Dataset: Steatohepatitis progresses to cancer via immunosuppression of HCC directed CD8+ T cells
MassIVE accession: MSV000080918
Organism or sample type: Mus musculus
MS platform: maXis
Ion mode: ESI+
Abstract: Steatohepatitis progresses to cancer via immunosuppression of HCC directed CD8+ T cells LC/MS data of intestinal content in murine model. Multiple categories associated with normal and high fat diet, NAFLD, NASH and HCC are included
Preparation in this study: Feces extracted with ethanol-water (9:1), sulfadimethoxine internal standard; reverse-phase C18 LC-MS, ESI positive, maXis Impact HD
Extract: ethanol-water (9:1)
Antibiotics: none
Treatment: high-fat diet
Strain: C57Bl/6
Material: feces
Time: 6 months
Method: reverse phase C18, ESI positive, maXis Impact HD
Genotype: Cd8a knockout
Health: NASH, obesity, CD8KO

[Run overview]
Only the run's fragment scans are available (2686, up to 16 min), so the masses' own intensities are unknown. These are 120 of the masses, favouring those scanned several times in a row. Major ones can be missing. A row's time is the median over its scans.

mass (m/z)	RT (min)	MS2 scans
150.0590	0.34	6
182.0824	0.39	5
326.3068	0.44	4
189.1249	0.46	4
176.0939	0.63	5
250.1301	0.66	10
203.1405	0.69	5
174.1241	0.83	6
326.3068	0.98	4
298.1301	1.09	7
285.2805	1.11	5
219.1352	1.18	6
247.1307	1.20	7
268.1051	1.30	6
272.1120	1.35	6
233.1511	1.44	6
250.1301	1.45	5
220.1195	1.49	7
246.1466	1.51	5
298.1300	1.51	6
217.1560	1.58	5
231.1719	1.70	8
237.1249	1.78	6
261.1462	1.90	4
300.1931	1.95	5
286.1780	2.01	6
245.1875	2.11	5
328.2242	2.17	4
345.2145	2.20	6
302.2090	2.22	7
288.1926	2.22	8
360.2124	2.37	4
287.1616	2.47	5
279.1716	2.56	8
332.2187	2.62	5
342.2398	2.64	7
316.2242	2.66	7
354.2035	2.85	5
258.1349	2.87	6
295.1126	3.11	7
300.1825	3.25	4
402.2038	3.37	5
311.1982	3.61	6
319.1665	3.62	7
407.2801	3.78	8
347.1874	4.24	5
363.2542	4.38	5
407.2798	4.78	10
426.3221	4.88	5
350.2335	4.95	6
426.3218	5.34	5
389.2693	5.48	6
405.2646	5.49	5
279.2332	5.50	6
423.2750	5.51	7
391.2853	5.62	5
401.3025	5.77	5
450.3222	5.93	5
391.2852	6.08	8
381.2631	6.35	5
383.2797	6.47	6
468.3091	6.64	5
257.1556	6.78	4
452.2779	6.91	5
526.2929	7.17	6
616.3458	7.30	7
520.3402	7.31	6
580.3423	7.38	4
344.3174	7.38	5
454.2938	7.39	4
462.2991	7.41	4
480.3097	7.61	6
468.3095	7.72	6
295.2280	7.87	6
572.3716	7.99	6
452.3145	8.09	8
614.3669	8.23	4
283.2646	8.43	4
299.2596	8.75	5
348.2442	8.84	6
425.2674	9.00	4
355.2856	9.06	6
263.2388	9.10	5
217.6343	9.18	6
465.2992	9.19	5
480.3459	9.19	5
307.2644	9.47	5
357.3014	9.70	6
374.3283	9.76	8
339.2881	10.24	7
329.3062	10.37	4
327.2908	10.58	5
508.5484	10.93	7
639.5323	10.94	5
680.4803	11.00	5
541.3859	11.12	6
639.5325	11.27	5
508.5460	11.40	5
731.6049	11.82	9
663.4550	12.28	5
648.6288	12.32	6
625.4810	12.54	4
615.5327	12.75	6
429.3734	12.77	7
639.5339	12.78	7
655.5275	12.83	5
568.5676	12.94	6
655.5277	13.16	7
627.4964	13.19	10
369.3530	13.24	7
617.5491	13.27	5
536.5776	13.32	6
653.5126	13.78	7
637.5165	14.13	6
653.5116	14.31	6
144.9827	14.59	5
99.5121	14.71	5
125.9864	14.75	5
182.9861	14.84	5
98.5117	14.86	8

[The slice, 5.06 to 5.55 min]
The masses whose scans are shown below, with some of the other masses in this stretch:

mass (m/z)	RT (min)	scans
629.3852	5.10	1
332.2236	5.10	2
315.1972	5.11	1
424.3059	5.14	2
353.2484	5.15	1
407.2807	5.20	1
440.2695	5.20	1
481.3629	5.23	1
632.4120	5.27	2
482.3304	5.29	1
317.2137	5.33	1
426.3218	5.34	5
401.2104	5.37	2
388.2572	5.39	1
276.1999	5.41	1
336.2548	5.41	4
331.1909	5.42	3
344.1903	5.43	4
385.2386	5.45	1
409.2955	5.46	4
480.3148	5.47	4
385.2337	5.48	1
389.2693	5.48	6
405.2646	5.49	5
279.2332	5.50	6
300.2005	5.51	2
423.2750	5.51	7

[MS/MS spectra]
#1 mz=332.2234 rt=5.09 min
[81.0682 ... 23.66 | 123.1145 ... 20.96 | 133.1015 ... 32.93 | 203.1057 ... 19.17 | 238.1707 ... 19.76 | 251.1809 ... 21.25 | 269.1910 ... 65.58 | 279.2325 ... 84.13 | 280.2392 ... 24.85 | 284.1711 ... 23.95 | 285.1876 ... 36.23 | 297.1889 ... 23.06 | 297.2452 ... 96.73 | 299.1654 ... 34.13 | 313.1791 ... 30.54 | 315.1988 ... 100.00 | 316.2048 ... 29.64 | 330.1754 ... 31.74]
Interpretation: Tentative composition C20H30NO3+.

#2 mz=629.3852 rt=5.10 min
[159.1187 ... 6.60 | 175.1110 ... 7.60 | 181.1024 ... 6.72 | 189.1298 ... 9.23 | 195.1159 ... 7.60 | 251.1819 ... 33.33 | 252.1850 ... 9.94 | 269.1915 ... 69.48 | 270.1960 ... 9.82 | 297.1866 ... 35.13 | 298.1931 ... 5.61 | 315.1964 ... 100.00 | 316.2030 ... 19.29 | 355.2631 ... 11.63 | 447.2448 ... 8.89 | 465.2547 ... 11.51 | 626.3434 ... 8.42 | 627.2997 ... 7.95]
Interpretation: Ion formula C40H53O6+; adduct and structure open.
Fragment ions:
- m/z 355.2631 C24H35O2+
- m/z 315.1964 C20H27O3+
- m/z 297.1866 C20H25O2+
- m/z 269.1915 C19H25O+
- m/z 251.1819 C19H23+
- m/z 195.1159 C15H15+
- m/z 181.1024 C14H13+
- m/z 175.1110 C12H15O+

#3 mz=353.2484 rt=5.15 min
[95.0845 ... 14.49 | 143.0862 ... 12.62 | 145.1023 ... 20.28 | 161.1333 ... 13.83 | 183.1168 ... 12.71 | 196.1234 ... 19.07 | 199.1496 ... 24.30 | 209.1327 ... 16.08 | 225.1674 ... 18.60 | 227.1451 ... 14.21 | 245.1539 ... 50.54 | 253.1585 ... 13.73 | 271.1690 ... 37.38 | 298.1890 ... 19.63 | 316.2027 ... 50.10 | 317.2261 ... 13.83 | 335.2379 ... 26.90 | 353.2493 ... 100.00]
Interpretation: Ion formula C24H33O2+; adduct and structure open. May be an in-source fragment.
Fragment ions:
- m/z 353.2493 C24H33O2+ precursor
- m/z 335.2379 C24H31O+ loss of H2O
- m/z 317.2261 C24H29+ loss of 2 H2O
- m/z 271.1690 C18H23O2+ loss of C6H10
- m/z 253.1585 C18H21O+ loss of C6H12O
- m/z 245.1539 C16H21O2+ loss of C8H12
- m/z 227.1451 C16H19O+ loss of C8H14O
- m/z 209.1327 C16H17+ loss of C8H16O2
- m/z 199.1496 C15H19+ loss of C9H14O2
- m/z 183.1168 C14H15+ loss of C10H18O2
- m/z 161.1333 C12H17+ loss of C12H16O2
- m/z 145.1023 C11H13+
- m/z 143.0862 C11H11+
- m/z 95.0845 C7H11+

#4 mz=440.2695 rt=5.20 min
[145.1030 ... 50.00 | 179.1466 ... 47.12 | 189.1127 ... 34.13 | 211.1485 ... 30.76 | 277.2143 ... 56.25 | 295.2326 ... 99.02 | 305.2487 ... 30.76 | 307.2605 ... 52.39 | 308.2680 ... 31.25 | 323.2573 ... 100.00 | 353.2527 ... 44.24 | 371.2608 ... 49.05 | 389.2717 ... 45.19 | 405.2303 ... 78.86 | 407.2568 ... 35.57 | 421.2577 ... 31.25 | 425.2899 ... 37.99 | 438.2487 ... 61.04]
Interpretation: Neutral losses: H2O + NH3 to 405.2303. No formula scored well. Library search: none.

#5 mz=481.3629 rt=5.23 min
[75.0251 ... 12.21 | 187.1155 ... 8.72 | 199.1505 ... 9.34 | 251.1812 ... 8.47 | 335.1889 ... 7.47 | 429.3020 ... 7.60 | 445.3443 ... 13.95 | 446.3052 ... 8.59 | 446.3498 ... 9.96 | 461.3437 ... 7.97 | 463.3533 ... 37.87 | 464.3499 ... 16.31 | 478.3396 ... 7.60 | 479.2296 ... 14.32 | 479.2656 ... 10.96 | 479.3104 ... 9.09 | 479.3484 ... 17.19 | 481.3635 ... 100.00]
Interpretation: Neutral losses: H2O to 463.3533, 2 H2O to 445.3443. No formula scored well. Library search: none.

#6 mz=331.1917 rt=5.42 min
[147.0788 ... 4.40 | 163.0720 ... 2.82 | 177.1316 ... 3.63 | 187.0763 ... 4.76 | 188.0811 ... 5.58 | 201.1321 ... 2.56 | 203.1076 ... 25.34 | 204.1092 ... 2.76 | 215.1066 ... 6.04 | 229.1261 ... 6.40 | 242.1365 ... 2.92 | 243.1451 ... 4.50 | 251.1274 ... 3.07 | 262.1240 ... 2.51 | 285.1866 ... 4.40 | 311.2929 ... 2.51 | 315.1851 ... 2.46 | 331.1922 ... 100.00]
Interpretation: Ion C20H27O4+, likely [M+H]+ of C20H26O4; structure open.
Fragment ions:
- m/z 331.1922 C20H27O4+ precursor
- m/z 285.1866 C19H25O2+ loss of CH2O2
- m/z 251.1274 C14H19O4+ loss of C6H8
- m/z 215.1066 C14H15O2+ loss of C6H12O2
- m/z 203.1076 C13H15O2+ loss of C7H12O2
- m/z 187.0763 C12H11O2+ loss of C8H16O2

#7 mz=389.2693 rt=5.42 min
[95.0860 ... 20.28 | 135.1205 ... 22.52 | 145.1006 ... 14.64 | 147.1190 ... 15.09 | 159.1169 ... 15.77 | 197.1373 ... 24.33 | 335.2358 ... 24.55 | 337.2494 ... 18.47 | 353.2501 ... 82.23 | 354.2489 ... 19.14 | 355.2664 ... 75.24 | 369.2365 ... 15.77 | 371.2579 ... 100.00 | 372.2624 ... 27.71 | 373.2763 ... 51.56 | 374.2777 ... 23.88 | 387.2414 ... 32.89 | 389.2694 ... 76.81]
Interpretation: Ion formula C24H37O4+; adduct and structure open.

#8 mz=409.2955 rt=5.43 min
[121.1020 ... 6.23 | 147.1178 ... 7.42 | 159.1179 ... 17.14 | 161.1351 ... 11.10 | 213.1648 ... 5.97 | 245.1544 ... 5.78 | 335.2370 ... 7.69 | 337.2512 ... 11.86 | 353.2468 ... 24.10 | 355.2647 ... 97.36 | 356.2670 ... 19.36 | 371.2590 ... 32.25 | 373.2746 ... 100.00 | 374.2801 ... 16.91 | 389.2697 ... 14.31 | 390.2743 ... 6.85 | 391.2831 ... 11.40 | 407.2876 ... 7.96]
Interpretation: [M+H]+ of C24H40O5; probably Muricholic acid, CC(CCC(=O)O)C1CCC2C3C(O)C(O)C4CC(O)CCC4(C)C3CCC12C or a near isomer.
Chance of each structure for C24H40O5 [M+H]+:
- Muricholic acid, CC(CCC(=O)O)C1CCC2C3C(O)C(O)C4CC(O)CCC4(C)C3CCC12C (18%)
- 3alpha,11beta,12beta-Trihydroxy-5beta-cholan-24-oic Acid, CC(CCC(=O)O)C1CCC2C3CCC4CC(O)CCC4(C)C3C(O)C(O)C12C (4%)
- 3beta,5alpha,6beta-Trihydroxycholan-24-oic Acid, CC(CCC(=O)O)C1CCC2C3CC(O)C4(O)CC(O)CCC4(C)C3CCC12C (3%)
- none of these (75%)
Fragment ions:
- m/z 391.2831 C24H39O4+ loss of H2O
- m/z 373.2746 C24H37O3+ loss of 2 H2O
- m/z 355.2647 C24H35O2+ loss of 3 H2O
- m/z 337.2512 C24H33O+
- m/z 213.1648 C16H21+
- m/z 159.1179 C12H15+
- m/z 147.1178 C11H15+
- m/z 121.1020 C9H13+

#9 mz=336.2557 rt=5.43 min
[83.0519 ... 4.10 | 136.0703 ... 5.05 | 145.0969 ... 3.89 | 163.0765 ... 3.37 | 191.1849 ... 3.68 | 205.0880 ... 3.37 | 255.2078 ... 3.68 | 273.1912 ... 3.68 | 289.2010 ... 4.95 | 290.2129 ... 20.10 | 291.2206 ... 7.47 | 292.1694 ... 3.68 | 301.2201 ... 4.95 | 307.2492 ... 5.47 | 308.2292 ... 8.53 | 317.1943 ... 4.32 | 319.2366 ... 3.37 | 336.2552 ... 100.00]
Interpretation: Tentative composition C20H34NO3+.

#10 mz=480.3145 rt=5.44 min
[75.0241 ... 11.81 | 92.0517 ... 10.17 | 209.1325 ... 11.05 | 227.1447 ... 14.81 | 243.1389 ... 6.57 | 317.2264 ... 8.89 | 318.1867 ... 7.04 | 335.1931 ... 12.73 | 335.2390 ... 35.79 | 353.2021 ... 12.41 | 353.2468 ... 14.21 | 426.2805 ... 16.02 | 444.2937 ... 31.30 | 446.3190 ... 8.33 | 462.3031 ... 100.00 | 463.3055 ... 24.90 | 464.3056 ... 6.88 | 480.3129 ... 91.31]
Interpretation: Tentative composition C27H46NO4S+. This scan alone may not settle the call.
Chance of each structure for C27H45NO4S [M+H]+:
- CSCCNC(=O)CCC(C)C1CCC2C3C(=O)CC4CC(O)CCC4(C)C3CC(O)C12C (28%)
- none of these (72%)
Fragment ions:
- m/z 480.3129 C27H46NO4S+ precursor
- m/z 462.3031 C27H44NO3S+ loss of H2O
- m/z 444.2937 C27H42NO2S+ loss of 2 H2O
- m/z 353.2468 C24H33O2+
- m/z 317.2264 C24H29+
- m/z 243.1389 C16H19O2+
- m/z 227.1447 C16H19O+
- m/z 209.1325 C16H17+
- m/z 92.0517 C3H10NS+

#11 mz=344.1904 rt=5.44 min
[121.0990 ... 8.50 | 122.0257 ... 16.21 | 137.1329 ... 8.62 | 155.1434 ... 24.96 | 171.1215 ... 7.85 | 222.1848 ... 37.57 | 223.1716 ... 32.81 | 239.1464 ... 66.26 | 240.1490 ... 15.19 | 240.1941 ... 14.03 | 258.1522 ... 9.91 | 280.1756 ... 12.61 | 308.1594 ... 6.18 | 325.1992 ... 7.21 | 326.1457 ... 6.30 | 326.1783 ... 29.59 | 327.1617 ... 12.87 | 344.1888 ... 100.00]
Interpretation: Ion C17H30NO4S+, likely [M+H]+ of C17H29NO4S; structure open.
Fragment ions:
- m/z 344.1888 C17H30NO4S+ precursor
- m/z 327.1617 C17H27O4S+ loss of NH3
- m/z 326.1783 C17H28NO3S+ loss of H2O
- m/z 280.1756 C16H26NOS+ loss of CH2O2 + H2O
- m/z 258.1522 C13H24NO2S+ loss of C4H6O2
- m/z 239.1464 C14H23OS+ loss of C3H7NO3
- m/z 223.1716 C14H23O2+ loss of C3H7NO2S
- m/z 222.1848 C14H24NO+ loss of C3H6O3S
- m/z 171.1215 C10H19S+ loss of C7H11NO4
- m/z 155.1434 C10H19O+ loss of C7H11NO3S
- m/z 137.1329 C10H17+

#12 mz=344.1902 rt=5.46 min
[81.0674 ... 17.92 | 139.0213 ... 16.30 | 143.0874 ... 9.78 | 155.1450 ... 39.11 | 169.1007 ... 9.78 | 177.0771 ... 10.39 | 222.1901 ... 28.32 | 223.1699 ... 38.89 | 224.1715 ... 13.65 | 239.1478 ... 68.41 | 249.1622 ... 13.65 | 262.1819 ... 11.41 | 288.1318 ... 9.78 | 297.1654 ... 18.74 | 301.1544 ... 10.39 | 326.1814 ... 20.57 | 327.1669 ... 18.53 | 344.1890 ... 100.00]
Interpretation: Tentative composition C17H30NO4S+. This scan alone may not settle the call.

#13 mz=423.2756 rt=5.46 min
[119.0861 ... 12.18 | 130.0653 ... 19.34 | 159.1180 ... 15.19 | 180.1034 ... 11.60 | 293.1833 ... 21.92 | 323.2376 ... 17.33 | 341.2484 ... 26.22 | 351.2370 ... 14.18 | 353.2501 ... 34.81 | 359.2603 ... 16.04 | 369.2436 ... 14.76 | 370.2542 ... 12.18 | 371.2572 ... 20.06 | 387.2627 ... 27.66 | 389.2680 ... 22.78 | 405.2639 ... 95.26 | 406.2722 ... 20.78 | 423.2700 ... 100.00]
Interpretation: Neutral losses: H2O to 405.2639, 3 H2O to 369.2436, CH2O2 + H2O to 359.2603. Small ions: 159.1180 C12H15+, 130.0653 C9H8N+, 119.0861 C9H11+. Possible markers: 130.0653 (indole methylene). No formula scored well. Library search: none.

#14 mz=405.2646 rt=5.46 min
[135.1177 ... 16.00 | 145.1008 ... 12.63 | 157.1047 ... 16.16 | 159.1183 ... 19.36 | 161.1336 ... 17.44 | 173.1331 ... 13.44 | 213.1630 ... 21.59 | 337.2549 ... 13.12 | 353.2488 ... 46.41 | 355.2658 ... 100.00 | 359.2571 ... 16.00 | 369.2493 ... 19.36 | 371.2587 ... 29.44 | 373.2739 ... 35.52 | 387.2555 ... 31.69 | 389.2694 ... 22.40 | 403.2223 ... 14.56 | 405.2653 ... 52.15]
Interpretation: Ion formula C24H37O5+; adduct and structure open.

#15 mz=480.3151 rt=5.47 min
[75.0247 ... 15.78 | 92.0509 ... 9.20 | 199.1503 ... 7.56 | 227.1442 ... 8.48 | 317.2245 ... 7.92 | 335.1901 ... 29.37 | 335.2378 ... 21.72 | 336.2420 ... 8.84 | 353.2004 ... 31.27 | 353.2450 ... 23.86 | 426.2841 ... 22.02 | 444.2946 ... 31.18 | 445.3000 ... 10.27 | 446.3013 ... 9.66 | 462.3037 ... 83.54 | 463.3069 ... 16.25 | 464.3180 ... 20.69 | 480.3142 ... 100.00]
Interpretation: Tentatively CSCCNC(=O)CCC(C)C1CCC2C3C(=O)CC4CC(O)CCC4(C)C3CC(O)C12C or a related isomer (C27H45NO4S, [M+H]+).
Chance of each structure for C27H45NO4S [M+H]+:
- CSCCNC(=O)CCC(C)C1CCC2C3C(=O)CC4CC(O)CCC4(C)C3CC(O)C12C (42%)
- none of these (58%)
Fragment ions:
- m/z 480.3142 C27H46NO4S+ precursor
- m/z 462.3037 C27H44NO3S+ loss of H2O
- m/z 444.2946 C27H42NO2S+ loss of 2 H2O
- m/z 426.2841 C27H40NOS+ loss of 3 H2O
- m/z 335.2378 C24H31O+
- m/z 317.2245 C24H29+
- m/z 227.1442 C16H19O+
- m/z 92.0509 C6H6N+

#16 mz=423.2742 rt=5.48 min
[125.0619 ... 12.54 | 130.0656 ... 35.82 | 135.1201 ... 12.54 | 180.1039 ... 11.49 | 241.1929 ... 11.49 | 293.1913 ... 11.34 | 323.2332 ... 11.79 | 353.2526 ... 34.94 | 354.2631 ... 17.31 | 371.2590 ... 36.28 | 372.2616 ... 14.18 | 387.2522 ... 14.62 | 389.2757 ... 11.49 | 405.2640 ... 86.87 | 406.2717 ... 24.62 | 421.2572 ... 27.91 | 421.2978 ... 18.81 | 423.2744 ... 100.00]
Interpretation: Tentative composition C24H39O6+. This scan alone may not settle the call.

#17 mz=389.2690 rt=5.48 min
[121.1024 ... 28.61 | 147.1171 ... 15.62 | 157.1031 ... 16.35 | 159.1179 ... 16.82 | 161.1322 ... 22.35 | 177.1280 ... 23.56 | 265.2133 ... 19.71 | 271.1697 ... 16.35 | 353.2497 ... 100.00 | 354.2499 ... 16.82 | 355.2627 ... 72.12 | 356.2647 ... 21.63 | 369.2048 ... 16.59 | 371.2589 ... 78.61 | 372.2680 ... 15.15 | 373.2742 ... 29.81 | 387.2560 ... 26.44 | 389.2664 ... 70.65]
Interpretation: Ion formula C24H37O4+; adduct and structure open.

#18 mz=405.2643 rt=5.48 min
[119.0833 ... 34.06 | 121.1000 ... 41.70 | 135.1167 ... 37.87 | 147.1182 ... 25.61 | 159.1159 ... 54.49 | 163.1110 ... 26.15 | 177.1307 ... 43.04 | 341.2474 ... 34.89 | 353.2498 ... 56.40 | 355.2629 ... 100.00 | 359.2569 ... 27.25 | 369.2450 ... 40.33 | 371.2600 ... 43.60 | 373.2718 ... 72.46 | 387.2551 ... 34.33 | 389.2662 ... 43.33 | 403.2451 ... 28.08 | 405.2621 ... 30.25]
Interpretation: Ion formula C24H37O5+; adduct and structure open.

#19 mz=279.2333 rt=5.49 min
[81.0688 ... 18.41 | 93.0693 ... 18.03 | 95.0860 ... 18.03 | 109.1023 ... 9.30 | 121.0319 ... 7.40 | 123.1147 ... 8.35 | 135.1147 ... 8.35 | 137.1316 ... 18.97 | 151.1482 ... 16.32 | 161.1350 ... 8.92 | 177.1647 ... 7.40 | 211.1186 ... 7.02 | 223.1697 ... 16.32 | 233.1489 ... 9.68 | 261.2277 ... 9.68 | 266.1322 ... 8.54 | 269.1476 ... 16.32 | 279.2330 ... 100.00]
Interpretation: Ion formula C18H31O2+; adduct and structure open.

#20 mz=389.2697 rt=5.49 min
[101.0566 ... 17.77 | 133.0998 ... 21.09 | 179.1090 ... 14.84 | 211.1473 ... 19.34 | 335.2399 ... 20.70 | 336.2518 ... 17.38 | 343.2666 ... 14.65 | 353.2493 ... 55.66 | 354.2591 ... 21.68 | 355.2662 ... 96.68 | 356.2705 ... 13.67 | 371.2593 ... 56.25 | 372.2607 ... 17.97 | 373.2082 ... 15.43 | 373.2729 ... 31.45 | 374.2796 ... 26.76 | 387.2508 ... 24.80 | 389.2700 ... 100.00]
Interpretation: Ion formula C24H37O4+; adduct and structure open.

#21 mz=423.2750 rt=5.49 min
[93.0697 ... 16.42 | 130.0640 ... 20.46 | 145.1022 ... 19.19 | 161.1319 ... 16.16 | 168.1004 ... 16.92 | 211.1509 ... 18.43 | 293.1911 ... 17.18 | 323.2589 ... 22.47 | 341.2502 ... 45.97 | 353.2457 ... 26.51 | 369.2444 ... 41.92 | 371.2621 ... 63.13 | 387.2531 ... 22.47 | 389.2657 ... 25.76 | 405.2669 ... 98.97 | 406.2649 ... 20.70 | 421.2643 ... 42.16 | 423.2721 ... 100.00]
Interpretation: Tentative composition C24H39O6+.

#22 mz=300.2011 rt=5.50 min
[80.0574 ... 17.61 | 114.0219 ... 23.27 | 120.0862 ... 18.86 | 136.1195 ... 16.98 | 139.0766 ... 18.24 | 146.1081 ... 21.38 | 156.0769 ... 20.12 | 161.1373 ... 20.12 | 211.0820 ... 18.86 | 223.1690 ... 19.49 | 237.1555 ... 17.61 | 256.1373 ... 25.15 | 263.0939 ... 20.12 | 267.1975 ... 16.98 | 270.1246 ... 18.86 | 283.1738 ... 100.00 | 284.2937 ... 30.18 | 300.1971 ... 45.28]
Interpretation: Tentative composition C16H30NO2S+. This scan alone may not settle the call.

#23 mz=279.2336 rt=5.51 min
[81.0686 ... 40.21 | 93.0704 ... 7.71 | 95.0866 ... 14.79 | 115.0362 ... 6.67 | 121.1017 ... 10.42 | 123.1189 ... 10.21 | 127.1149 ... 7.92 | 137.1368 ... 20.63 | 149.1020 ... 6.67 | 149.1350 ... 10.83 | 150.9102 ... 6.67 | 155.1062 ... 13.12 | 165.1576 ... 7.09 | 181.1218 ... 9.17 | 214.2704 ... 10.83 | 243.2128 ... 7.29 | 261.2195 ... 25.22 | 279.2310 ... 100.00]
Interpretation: Tentative composition C18H31O2+.

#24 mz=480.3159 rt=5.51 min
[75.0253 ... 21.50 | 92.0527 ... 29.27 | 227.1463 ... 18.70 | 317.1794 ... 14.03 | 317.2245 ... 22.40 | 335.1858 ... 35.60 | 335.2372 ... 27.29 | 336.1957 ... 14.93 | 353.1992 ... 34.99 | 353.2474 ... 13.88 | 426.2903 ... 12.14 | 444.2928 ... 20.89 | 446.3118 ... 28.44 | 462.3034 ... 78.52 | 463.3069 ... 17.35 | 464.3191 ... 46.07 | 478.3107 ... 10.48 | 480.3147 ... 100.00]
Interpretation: Tentatively CSCCNC(=O)CCC(C)C1CCC2C3C(=O)CC4CC(O)CCC4(C)C3CC(O)C12C or a related isomer (C27H45NO4S, [M+H]+).
Chance of each structure for C27H45NO4S [M+H]+:
- CSCCNC(=O)CCC(C)C1CCC2C3C(=O)CC4CC(O)CCC4(C)C3CC(O)C12C (42%)
- none of these (58%)
Fragment ions:
- m/z 480.3147 C27H46NO4S+ precursor
- m/z 462.3034 C27H44NO3S+ loss of H2O
- m/z 444.2928 C27H42NO2S+ loss of 2 H2O
- m/z 353.2474 C24H33O2+
- m/z 335.2372 C24H31O+
- m/z 317.2245 C24H29+
- m/z 317.1794 C16H29O4S+ loss of C11H17N
- m/z 227.1463 C13H23OS+
- m/z 92.0527 C3H10NS+
- m/z 75.0253 C3H7S+

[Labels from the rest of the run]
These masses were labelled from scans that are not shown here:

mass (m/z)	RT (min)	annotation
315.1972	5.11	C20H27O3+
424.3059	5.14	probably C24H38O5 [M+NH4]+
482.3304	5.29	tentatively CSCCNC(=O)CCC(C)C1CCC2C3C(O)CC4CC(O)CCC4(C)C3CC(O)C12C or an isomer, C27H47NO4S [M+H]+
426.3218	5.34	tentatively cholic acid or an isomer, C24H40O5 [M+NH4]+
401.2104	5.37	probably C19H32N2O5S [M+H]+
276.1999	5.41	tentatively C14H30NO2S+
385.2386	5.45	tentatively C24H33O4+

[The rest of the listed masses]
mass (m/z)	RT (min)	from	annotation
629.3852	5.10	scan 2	C40H53O6+
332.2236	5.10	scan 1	tentatively C20H30NO3+
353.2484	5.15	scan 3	C24H33O2+
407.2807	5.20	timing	probably [M+H]+ of the molecule that gives 424.3059 (C24H38O5)
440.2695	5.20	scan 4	not assigned
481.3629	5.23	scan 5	not assigned
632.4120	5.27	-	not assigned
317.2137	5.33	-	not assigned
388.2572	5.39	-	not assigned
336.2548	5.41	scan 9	tentatively C20H34NO3+
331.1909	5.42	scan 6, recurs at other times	probably C20H26O4 [M+H]+ (perhaps background, or a peak's tail)
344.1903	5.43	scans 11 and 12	probably C17H29NO4S [M+H]+
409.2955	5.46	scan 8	likely Muricholic acid or an isomer, C24H40O5 [M+H]+
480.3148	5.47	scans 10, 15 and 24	tentatively CSCCNC(=O)CCC(C)C1CCC2C3C(=O)CC4CC(O)CCC4(C)C3CC(O)C12C or an isomer, C27H45NO4S [M+H]+
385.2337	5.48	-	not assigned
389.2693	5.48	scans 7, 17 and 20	probably C24H37O4+
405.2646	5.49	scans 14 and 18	probably C24H37O5+
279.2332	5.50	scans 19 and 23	probably C18H31O2+
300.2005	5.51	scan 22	tentatively C16H30NO2S+
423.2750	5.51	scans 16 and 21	tentatively C24H39O6+

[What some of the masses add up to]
- At 5.14 min, 2 masses probably come from one molecule, C24H38O5: 424.3059 [M+NH4]+ and 407.2807 [M+H]+.